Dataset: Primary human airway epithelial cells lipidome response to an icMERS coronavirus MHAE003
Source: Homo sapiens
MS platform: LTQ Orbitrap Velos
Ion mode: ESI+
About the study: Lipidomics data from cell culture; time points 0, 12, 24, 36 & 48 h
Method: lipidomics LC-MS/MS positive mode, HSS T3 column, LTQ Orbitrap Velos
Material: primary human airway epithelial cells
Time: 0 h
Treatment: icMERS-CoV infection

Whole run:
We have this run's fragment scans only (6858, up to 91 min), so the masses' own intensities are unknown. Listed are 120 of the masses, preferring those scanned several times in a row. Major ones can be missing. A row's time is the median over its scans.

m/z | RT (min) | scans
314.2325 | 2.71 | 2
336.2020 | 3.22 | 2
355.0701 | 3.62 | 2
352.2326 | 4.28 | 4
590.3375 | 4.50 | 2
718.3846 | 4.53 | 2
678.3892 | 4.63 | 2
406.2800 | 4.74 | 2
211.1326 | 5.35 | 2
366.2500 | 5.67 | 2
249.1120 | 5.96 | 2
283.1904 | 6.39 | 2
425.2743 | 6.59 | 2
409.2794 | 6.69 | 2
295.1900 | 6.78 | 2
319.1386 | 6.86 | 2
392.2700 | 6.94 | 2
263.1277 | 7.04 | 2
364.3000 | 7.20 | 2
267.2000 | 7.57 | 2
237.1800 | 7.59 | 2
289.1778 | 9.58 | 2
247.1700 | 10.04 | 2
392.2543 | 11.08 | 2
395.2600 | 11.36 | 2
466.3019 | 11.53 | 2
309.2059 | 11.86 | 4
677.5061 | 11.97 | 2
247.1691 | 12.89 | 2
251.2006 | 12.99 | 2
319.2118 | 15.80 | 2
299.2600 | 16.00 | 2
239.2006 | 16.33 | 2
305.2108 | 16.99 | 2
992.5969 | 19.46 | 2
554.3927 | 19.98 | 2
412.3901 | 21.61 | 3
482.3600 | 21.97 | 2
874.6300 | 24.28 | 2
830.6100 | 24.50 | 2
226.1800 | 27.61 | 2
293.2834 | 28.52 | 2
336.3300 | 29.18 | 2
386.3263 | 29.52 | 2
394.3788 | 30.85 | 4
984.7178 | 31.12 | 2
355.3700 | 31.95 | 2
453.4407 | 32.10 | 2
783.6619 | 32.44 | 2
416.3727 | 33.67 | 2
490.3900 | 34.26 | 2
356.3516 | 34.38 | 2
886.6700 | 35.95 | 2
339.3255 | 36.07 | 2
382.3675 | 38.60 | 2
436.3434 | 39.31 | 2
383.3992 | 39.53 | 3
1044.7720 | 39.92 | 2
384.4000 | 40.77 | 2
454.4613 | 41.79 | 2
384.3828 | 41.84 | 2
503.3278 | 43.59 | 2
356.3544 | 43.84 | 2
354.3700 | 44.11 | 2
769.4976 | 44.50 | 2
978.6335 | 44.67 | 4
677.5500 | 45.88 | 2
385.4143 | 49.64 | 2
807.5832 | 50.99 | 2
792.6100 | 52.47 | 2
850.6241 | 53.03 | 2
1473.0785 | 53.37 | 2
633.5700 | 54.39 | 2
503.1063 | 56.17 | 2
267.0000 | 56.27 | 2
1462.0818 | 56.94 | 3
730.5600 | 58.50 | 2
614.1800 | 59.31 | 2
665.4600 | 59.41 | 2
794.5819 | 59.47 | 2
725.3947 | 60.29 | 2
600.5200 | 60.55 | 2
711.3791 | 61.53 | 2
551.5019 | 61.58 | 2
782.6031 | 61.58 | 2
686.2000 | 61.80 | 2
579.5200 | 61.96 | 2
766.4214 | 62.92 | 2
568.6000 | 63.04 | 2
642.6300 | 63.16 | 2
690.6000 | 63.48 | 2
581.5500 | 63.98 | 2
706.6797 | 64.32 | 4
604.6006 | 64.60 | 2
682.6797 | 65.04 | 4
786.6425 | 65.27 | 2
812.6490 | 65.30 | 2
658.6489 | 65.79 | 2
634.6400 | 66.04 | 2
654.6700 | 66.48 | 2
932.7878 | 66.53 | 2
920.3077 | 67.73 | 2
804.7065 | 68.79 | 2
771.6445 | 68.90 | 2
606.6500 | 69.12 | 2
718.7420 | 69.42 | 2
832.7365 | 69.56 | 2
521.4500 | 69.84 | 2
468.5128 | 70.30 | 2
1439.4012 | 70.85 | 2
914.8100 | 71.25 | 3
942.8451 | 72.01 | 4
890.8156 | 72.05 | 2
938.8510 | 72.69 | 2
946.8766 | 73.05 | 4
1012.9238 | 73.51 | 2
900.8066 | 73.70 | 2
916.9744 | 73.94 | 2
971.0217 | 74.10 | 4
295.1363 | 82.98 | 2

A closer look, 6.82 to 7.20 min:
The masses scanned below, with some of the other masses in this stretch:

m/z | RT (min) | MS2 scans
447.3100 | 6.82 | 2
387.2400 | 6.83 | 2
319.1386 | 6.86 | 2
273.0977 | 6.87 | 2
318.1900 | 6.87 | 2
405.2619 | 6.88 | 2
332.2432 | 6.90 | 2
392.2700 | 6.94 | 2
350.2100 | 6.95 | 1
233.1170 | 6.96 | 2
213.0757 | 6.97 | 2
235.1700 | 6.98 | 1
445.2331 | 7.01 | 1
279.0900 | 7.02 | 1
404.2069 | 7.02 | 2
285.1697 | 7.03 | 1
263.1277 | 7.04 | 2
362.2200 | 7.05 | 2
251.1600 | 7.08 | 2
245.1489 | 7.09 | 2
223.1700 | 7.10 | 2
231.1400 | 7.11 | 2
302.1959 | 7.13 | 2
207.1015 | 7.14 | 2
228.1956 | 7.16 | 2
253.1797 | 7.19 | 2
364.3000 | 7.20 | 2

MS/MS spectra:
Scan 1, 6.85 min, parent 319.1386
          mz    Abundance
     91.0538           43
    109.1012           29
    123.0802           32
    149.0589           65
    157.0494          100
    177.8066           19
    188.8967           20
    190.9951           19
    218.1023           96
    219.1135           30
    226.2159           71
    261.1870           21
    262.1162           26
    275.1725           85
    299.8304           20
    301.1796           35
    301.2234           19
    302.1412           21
[M+H]+ of C14H22O8, probably Acetyltriethyl citrate, CCOC(=O)CC(CC(=O)OCC)(OC(C)=O)C(=O)OCC.

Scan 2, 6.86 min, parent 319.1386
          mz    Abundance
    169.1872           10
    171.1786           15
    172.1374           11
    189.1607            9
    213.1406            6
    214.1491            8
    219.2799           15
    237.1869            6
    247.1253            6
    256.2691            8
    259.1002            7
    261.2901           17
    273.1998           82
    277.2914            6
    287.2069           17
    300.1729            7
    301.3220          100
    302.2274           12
Ion formula probably C14H23O8+. This scan alone may not settle the call.

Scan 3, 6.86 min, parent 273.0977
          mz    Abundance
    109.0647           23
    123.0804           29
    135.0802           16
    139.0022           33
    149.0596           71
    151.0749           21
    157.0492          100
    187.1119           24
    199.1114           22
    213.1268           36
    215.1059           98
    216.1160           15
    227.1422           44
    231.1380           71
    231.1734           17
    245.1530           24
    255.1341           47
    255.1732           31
Formula: undetermined. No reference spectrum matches.

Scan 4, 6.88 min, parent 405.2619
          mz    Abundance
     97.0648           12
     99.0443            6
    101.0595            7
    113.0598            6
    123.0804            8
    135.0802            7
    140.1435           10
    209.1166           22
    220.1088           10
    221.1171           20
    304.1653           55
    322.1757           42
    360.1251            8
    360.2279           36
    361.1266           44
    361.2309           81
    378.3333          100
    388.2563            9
Fragments with one fitting formula: 140.1435 C9H18N+, 113.0598 C6H9O2+, 99.0443 C5H7O2+. Formula: undetermined. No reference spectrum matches.

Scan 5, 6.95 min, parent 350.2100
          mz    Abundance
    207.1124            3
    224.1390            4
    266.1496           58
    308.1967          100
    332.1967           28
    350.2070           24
Candidate ion formulas, none certain: C16H33NO5P+, score 0.50. If right, neutral C16H32NO5P, [M+H]+. If C16H33NO5P+: fragment formulas: 332.1967 C16H31NO4P+, 308.1967 C14H31NO4P+. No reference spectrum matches.

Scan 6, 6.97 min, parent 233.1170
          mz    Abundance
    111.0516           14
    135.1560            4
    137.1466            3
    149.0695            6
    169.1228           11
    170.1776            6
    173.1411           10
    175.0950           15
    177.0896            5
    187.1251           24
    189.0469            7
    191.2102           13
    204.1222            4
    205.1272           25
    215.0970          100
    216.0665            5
The ion is C14H17O3+. This scan alone may not settle the call. Some main peaks are unassigned, so the spectrum may be mixed.

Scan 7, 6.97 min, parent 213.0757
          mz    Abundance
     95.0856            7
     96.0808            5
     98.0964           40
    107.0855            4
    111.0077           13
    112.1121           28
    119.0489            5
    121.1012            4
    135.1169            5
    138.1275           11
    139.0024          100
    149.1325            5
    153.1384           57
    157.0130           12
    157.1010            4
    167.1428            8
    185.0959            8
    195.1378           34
Ion formula probably C10H13O5+. This scan alone may not settle the call.

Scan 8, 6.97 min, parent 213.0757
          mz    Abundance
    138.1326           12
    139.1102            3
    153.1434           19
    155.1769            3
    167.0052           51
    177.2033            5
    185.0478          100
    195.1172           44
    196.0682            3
Ion formula probably C10H13O5+. This scan alone may not settle the call. Some main peaks are unassigned, so the spectrum may be mixed.

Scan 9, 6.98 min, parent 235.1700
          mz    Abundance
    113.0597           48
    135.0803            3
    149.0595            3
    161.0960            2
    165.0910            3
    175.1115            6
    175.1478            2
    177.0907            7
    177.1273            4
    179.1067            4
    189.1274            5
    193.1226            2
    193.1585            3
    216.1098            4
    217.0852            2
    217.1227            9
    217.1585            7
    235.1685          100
Ion C15H23O2+, likely [M+H]+ of C15H22O2; structure open.
Peak assignments:
  235.1685: precursor
  217.1585: C15H21O+
  193.1585: C13H21O+
  193.1226: C12H17O2+
  189.1274: C13H17O+
  179.1067: C11H15O2+
  177.1273: C12H17O+
  177.0907: C11H13O2+
  175.1478: C13H19+
  175.1115: C12H15O+
  165.0910: C10H13O2+
  161.0960: C11H13O+
  149.0595: C9H9O2+
  135.0803: C9H11O+
  113.0597: C6H9O2+

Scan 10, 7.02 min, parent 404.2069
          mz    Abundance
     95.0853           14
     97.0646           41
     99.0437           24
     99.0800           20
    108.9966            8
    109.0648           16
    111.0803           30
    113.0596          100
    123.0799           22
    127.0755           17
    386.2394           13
Ion formula probably C22H30NO6+. This scan alone may not settle the call.
Peak assignments:
  127.0755: C7H11O2+
  123.0799: C8H11O+
  113.0596: C6H9O2+
  111.0803: C7H11O+
  109.0648: C7H9O+
  99.0800: C6H11O+
  99.0437: C5H7O2+
  97.0646: C6H9O+
  95.0853: C7H11+

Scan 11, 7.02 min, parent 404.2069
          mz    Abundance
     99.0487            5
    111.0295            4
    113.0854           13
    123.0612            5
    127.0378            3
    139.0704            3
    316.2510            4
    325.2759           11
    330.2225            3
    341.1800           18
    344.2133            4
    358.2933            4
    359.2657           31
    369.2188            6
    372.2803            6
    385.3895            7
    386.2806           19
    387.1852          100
Ion formula probably C22H30NO6+. This scan alone may not settle the call.

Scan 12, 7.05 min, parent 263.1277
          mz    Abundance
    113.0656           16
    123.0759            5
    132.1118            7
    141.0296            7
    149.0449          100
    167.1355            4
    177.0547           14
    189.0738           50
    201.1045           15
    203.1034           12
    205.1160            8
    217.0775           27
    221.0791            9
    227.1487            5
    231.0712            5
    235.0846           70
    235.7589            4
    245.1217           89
Ion formula probably C15H19O4+. Some main peaks are unassigned, so the spectrum may be mixed.

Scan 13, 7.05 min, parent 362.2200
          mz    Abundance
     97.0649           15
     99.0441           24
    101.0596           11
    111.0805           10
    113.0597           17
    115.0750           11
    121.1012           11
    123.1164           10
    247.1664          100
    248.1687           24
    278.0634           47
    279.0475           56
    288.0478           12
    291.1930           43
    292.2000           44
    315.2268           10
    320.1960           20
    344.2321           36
Fragments with one fitting formula: 123.1164 C9H15+, 121.1012 C9H13+, 111.0805 C7H11O+, 99.0441 C5H7O2+, 97.0649 C6H9O+. Formula: undetermined. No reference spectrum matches.

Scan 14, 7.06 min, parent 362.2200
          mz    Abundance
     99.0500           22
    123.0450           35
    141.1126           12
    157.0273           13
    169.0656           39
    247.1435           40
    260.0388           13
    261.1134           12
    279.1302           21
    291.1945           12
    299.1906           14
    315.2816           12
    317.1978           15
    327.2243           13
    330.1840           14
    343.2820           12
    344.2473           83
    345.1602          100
Precursor loses CH3NO to 317.1978. Fragments with one fitting formula: 141.1126 C6H13N4+. Formula: undetermined. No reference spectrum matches.

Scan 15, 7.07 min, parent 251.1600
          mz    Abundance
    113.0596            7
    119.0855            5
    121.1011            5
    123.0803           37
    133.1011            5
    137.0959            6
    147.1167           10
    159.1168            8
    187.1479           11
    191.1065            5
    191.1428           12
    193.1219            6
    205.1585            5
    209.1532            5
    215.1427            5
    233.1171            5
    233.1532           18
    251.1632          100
Formula: undetermined. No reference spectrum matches.

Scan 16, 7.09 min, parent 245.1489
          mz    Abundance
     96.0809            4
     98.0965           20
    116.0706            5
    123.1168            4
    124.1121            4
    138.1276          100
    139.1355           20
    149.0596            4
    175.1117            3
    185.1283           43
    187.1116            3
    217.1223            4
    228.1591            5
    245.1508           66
Ion C11H21N2O4+, likely [M+H]+ of C11H20N2O4; structure open.
Peak assignments:
  245.1508: precursor
  185.1283: C9H17N2O2+
  138.1276: C9H16N+
  123.1168: C9H15+
  116.0706: C5H10NO2+
  98.0965: C6H12N+
  96.0809: C6H10N+

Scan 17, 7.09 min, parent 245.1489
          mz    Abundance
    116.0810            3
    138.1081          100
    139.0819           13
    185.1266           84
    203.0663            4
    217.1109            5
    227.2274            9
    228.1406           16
Ion formula probably C11H21N2O4+. This scan alone may not settle the call. Some main peaks are unassigned, so the spectrum may be mixed.

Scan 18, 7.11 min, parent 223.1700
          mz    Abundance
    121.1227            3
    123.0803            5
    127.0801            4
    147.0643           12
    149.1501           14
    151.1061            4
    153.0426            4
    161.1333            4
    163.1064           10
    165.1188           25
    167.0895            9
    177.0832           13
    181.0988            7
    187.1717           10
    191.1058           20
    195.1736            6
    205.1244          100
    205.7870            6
The ion is C14H23O2+. This scan alone may not settle the call. Some main peaks are unassigned, so the spectrum may be mixed.

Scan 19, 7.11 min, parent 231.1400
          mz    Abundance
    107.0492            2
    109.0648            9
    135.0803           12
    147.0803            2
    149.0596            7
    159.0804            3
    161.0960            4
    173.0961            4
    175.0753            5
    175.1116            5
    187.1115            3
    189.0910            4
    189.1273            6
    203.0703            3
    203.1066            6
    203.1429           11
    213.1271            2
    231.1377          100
Ion C15H19O2+, likely [M+H]+ of C15H18O2; structure open.
Peak assignments:
  231.1377: precursor
  213.1271: C15H17O+
  203.1429: C14H19O+
  203.1066: C13H15O2+
  189.1273: C13H17O+
  189.0910: C12H13O2+
  187.1115: C13H15O+
  175.1116: C12H15O+
  175.0753: C11H11O2+
  173.0961: C12H13O+
  161.0960: C11H13O+
  159.0804: C11H11O+
  149.0596: C9H9O2+
  147.0803: C10H11O+
  135.0803: C9H11O+
  109.0648: C7H9O+
  107.0492: C7H7O+

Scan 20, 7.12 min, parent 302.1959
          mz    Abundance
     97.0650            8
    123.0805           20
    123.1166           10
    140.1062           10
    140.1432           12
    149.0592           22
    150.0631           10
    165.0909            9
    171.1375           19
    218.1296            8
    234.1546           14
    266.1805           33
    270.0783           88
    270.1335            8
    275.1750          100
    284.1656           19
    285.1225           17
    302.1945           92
Precursor loses C6H10O5 to 140.1432. Fragments with one fitting formula: 140.1432 C9H18N+, 123.1166 C9H15+, 123.0805 C8H11O+, 97.0650 C6H9O+. Formula: undetermined. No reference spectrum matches.

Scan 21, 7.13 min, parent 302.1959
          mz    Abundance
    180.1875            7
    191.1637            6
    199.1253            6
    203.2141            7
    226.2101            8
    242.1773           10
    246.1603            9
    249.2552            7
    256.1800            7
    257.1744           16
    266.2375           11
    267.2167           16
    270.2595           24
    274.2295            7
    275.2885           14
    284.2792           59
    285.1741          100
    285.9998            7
Ion formula probably C15H28NO5+. Some main peaks are unassigned, so the spectrum may be mixed.

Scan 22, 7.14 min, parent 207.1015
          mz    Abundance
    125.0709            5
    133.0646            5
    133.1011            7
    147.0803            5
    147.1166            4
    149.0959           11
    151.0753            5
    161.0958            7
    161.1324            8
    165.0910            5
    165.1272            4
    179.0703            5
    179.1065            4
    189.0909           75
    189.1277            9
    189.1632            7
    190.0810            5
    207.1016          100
Ion C12H15O3+, likely [M+H]+ of C12H14O3; structure open.
Peak assignments:
  207.1016: precursor
  189.0909: C12H13O2+
  179.1065: C11H15O2+
  179.0703: C10H11O3+
  165.0910: C10H13O2+
  161.0958: C11H13O+
  151.0753: C9H11O2+
  149.0959: C10H13O+
  147.0803: C10H11O+
  133.1011: C10H13+
  133.0646: C9H9O+

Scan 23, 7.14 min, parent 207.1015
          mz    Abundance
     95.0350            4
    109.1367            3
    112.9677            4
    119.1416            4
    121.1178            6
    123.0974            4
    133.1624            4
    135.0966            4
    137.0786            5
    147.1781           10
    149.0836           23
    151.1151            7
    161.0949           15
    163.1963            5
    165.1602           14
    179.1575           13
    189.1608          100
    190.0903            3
The ion is C12H15O3+. This scan alone may not settle the call. Some main peaks are unassigned, so the spectrum may be mixed.

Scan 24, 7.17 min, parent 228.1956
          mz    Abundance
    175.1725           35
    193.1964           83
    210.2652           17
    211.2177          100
Ion formula probably C13H26NO2+. This scan alone may not settle the call. Some main peaks are unassigned, so the spectrum may be mixed.

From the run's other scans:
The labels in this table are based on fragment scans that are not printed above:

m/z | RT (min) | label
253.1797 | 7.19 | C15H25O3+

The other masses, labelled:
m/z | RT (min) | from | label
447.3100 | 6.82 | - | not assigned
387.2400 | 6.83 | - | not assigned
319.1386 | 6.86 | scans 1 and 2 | likely Acetyltriethyl citrate, C14H22O8 [M+H]+, usually a lab contaminant
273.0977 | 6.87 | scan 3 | not assigned
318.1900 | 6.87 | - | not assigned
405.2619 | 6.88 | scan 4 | not assigned
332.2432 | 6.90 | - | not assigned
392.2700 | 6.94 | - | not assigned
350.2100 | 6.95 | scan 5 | not assigned
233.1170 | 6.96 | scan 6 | probably C14H17O3+ (the spectrum may be mixed)
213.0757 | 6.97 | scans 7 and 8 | tentatively C10H13O5+
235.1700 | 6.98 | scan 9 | probably C15H22O2 [M+H]+
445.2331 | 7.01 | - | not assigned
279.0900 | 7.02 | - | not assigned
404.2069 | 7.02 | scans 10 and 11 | tentatively C22H30NO6+
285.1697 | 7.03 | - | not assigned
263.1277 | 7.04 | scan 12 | tentatively C15H19O4+ (the spectrum may be mixed)
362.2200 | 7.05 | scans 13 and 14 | not assigned
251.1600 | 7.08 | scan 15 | not assigned
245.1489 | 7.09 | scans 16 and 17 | probably C11H20N2O4 [M+H]+
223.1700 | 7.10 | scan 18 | probably C14H23O2+ (the spectrum may be mixed)
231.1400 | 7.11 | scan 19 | probably C15H18O2 [M+H]+
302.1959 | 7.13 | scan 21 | tentatively C15H28NO5+ (the spectrum may be mixed)
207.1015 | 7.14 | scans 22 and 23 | probably C12H14O3 [M+H]+
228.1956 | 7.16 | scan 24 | tentatively C13H26NO2+ (the spectrum may be mixed)
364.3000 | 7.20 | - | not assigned